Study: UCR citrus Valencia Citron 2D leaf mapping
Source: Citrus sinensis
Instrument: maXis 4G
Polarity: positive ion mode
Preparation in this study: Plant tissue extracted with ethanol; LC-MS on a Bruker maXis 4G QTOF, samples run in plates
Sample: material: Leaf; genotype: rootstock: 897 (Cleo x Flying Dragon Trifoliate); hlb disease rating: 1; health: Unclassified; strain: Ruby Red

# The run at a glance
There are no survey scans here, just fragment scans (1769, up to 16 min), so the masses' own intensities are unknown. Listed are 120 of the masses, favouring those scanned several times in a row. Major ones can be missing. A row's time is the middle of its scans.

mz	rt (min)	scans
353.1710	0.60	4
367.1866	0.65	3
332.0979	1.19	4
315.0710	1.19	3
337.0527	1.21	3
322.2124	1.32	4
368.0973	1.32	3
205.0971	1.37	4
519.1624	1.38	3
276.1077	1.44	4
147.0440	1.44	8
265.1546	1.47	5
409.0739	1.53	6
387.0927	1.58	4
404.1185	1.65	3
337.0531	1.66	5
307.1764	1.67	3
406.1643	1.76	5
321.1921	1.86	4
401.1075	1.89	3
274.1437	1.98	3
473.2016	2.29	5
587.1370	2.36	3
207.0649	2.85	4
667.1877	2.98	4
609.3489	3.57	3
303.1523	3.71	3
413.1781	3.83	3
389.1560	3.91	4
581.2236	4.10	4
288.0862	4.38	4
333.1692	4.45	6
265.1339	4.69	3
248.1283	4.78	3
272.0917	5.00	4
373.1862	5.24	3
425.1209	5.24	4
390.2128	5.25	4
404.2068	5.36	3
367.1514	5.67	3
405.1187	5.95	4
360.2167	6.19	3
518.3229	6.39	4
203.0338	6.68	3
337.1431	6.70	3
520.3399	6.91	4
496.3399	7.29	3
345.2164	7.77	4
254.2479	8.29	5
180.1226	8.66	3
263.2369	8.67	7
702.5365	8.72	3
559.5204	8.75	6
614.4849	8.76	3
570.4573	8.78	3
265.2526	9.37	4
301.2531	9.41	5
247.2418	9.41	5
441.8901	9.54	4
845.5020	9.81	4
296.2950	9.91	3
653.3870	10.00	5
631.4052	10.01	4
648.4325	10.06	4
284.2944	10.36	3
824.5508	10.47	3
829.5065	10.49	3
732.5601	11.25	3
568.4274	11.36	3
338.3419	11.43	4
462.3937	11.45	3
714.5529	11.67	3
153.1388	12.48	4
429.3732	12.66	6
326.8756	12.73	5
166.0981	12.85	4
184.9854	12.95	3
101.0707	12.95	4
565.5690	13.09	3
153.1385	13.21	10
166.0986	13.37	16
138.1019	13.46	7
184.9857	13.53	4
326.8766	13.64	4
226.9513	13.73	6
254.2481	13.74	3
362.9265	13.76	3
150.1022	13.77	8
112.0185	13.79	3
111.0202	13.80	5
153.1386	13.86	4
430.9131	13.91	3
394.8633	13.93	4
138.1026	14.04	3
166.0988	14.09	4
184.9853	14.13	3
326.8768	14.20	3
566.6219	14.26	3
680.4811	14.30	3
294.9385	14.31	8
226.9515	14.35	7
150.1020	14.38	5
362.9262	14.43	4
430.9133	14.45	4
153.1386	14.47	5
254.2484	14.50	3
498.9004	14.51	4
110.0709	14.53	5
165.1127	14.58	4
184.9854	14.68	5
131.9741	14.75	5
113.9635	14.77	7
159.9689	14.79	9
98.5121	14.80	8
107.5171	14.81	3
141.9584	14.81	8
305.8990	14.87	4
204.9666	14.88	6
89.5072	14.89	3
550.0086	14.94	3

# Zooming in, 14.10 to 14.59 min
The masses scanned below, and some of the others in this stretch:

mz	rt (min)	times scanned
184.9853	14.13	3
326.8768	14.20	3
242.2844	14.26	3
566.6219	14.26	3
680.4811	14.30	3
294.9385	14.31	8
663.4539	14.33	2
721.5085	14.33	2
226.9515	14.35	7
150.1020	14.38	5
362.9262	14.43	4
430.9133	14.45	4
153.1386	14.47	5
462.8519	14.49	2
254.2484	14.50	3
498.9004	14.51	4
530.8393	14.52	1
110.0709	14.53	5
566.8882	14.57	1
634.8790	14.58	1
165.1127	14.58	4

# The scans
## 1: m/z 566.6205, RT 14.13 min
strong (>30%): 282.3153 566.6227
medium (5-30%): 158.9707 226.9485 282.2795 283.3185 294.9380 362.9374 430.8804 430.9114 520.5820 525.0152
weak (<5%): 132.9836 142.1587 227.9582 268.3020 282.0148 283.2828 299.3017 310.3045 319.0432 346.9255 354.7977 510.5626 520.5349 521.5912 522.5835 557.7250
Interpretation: Ion formula probably C38H80NO+. This scan alone may not settle the call.
Assigned peaks:
566.6227 C38H80NO+ (precursor)
520.5820 C36H74N+ (loss of C2H6O)
510.5626 C34H72NO+ (loss of C4H8)
282.3153 C19H40N+
142.1587 C9H20N+

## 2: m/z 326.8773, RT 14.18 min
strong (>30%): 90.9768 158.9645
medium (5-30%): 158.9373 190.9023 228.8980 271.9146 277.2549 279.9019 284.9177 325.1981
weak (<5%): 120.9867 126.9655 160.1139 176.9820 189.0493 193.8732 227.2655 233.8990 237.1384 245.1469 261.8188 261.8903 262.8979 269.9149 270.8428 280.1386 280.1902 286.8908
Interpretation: Likely inorganic or metal-containing ion. This scan alone may not settle the call.

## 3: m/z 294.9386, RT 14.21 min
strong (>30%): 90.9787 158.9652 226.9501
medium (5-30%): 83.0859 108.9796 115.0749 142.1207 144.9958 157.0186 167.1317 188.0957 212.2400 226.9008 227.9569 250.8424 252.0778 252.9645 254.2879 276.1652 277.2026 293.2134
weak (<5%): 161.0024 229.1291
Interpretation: Likely salt cluster ion.

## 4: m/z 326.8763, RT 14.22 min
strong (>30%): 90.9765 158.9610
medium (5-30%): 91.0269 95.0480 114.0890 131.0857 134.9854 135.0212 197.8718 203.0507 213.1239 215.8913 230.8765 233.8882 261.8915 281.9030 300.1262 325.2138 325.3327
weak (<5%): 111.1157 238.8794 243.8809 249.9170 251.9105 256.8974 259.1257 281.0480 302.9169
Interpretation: Likely inorganic or metal-containing ion. This scan alone may not settle the call.

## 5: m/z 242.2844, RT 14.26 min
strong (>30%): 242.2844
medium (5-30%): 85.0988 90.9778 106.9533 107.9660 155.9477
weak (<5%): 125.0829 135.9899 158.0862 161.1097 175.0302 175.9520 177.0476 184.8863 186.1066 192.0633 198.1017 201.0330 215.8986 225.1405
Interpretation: Ion formula probably C16H36N+.

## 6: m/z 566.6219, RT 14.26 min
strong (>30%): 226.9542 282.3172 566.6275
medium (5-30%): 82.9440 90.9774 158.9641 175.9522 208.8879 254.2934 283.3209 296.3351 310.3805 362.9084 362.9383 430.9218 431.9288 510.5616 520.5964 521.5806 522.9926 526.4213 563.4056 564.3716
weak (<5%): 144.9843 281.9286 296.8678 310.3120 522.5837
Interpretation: Ion formula probably C38H80NO+.

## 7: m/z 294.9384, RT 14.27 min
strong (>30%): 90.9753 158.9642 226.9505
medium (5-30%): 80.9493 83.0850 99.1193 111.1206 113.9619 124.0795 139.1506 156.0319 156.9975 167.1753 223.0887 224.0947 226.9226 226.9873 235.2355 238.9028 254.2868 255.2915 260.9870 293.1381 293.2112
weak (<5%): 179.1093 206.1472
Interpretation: Likely salt cluster ion.

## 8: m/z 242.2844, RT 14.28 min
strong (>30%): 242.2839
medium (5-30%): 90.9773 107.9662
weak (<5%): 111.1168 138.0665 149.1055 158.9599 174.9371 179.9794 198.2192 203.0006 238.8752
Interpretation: Ion formula probably C16H36N+.

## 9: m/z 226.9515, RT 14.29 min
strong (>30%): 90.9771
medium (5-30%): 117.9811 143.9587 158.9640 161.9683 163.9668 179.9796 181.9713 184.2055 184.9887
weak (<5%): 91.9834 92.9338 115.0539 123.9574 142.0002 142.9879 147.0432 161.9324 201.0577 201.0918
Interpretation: Likely salt cluster ion.

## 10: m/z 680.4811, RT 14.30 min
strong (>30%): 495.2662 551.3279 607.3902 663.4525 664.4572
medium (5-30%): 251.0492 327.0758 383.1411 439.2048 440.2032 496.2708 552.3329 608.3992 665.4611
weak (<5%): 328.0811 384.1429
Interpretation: Likely Tris(2,4-di-tert-butylphenyl)phosphate, CC(C)(C)c1ccc(OP(=O)(Oc2ccc(C(C)(C)C)cc2C(C)(C)C)Oc2ccc(C(C)(C)C)cc2C(C)(C)C)c(C(C)(C)C)c1 (C42H63O4P, [M+NH4]+). Class: Organic phosphoric acids and derivatives.
Chance of each structure for C42H63O4P [M+NH4]+:
Tris(2,4-di-tert-butylphenyl)phosphate, CC(C)(C)c1ccc(OP(=O)(Oc2ccc(C(C)(C)C)cc2C(C)(C)C)Oc2ccc(C(C)(C)C)cc2C(C)(C)C)c(C(C)(C)C)c1 0.78
something else 0.22
Assigned peaks:
663.4525 C42H64O4P+ (loss of NH3)
607.3902 C38H56O4P+ (loss of C4H11N)
551.3279 C34H48O4P+
495.2662 C30H40O4P+
439.2048 C26H32O4P+
383.1411 C22H24O4P+
327.0758 C18H16O4P+

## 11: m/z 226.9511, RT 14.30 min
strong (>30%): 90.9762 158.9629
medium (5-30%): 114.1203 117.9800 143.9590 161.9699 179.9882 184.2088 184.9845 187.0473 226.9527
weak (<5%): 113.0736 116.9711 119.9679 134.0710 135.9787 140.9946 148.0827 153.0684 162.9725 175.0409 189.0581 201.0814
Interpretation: Likely salt cluster ion.

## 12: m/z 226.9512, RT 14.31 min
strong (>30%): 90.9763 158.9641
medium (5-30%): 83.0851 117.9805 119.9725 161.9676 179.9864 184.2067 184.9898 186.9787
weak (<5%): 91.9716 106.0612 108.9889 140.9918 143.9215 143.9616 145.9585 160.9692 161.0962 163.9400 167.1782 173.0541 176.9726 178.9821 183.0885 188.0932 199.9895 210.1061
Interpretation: Likely salt cluster ion.

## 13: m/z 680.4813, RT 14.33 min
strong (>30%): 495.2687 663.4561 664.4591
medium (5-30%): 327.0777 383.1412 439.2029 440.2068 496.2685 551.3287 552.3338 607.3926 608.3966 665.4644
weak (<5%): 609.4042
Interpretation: Likely Tris(2,4-di-tert-butylphenyl)phosphate, CC(C)(C)c1ccc(OP(=O)(Oc2ccc(C(C)(C)C)cc2C(C)(C)C)Oc2ccc(C(C)(C)C)cc2C(C)(C)C)c(C(C)(C)C)c1 (C42H63O4P, [M+NH4]+). Class: Organic phosphoric acids and derivatives.
Chance of each structure for C42H63O4P [M+NH4]+:
Tris(2,4-di-tert-butylphenyl)phosphate, CC(C)(C)c1ccc(OP(=O)(Oc2ccc(C(C)(C)C)cc2C(C)(C)C)Oc2ccc(C(C)(C)C)cc2C(C)(C)C)c(C(C)(C)C)c1 0.83
something else 0.17
Assigned peaks:
663.4561 C42H64O4P+ (loss of NH3)
609.4042 C38H58O4P+ (loss of C4H9N)
607.3926 C38H56O4P+ (loss of C4H11N)
551.3287 C34H48O4P+
495.2687 C30H40O4P+
439.2029 C26H32O4P+
383.1412 C22H24O4P+

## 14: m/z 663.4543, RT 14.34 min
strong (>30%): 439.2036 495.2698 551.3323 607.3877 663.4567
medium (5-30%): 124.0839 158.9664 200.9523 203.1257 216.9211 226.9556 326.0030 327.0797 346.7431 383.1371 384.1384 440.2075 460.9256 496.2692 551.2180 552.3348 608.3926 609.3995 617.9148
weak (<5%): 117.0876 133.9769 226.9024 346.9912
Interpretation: Elutes with scan 10, and together they fit one molecule, C42H63O4P, as [M+NH4]+ there and [M+H]+ here. Likely Tris(2,4-di-tert-butylphenyl)phosphate, CC(C)(C)c1ccc(OP(=O)(Oc2ccc(C(C)(C)C)cc2C(C)(C)C)Oc2ccc(C(C)(C)C)cc2C(C)(C)C)c(C(C)(C)C)c1 (C42H63O4P, [M+H]+). Class: Organic phosphoric acids and derivatives.
Chance of each structure for C42H63O4P [M+H]+:
Tris(2,4-di-tert-butylphenyl)phosphate, CC(C)(C)c1ccc(OP(=O)(Oc2ccc(C(C)(C)C)cc2C(C)(C)C)Oc2ccc(C(C)(C)C)cc2C(C)(C)C)c(C(C)(C)C)c1 0.79
something else 0.21
Assigned peaks:
663.4567 C42H64O4P+ (precursor)
607.3877 C38H56O4P+ (loss of C4H8)
551.3323 C34H48O4P+
439.2036 C26H32O4P+
383.1371 C22H24O4P+

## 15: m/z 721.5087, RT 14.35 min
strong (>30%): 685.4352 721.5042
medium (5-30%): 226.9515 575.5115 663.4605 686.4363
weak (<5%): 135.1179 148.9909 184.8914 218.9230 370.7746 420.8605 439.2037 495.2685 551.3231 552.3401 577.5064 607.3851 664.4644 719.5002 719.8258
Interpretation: Ion formula probably C44H70N2O4P+. Another ion of the same compound would help confirm this. Some main peaks are unassigned, so the spectrum may be mixed.

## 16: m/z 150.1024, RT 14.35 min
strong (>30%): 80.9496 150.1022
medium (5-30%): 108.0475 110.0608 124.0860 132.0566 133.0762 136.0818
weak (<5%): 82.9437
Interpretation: Ion formula probably C8H12N3+. This scan alone may not settle the call.

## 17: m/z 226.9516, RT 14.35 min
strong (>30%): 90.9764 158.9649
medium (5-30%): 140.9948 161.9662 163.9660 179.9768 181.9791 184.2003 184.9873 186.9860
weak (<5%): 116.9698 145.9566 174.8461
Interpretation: Likely salt cluster ion.

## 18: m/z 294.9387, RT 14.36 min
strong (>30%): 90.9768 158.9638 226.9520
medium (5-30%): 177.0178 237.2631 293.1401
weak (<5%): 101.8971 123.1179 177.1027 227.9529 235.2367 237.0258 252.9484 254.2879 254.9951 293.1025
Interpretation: Likely salt cluster ion.

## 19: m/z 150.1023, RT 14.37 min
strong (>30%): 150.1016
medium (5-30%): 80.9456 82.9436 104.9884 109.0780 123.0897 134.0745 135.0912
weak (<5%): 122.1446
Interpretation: Ion formula probably C8H12N3+. This scan alone may not settle the call.

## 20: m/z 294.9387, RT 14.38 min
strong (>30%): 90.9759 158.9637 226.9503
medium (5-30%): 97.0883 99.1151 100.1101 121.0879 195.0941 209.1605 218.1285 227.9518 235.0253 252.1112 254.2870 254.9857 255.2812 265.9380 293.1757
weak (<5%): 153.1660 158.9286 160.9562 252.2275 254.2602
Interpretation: Likely salt cluster ion.

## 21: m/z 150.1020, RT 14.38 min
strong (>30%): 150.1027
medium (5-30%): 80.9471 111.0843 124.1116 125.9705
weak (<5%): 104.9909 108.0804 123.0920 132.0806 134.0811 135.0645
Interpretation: Ion formula probably C8H12N3+. This scan alone may not settle the call.

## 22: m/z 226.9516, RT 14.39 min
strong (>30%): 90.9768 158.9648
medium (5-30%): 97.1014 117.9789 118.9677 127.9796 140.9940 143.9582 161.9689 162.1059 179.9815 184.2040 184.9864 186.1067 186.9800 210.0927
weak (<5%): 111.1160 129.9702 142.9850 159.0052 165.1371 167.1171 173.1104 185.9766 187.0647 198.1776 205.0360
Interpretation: Likely salt cluster ion. This scan alone may not settle the call.

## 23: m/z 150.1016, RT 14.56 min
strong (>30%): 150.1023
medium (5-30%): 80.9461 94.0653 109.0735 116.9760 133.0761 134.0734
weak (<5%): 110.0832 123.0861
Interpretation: Ion formula probably C8H12N3+. This scan alone may not settle the call.

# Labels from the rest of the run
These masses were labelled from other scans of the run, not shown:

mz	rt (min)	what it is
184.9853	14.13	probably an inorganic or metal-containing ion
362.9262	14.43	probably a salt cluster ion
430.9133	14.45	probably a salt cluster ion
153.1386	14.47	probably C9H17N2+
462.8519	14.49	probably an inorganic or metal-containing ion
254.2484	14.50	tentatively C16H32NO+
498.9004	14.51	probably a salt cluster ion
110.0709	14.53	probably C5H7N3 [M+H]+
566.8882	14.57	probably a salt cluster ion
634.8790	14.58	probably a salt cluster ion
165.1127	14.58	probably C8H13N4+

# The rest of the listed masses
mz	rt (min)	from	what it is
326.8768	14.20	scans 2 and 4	probably an inorganic or metal-containing ion
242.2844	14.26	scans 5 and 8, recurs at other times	tentatively C16H36N+ (perhaps background, or a peak's tail)
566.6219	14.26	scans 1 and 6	tentatively C38H80NO+
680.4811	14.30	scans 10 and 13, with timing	probably [M+NH4]+ of the molecule that gives 663.4539 (likely Tris(2,4-di-tert-butylphenyl)phosphate), usually a lab contaminant
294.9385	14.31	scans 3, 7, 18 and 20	probably a salt cluster ion
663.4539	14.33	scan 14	likely Tris(2,4-di-tert-butylphenyl)phosphate, C42H63O4P [M+H]+, usually a lab contaminant
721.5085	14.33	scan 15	tentatively C44H70N2O4P+ (the spectrum may be mixed)
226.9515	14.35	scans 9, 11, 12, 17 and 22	probably a salt cluster ion
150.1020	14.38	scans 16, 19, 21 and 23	tentatively C8H12N3+
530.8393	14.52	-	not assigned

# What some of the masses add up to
- At 14.33 min, 2 masses probably come from one molecule, likely Tris(2,4-di-tert-butylphenyl)phosphate (C42H63O4P), usually a lab contaminant: 663.4539 [M+H]+ and 680.4811 [M+NH4]+.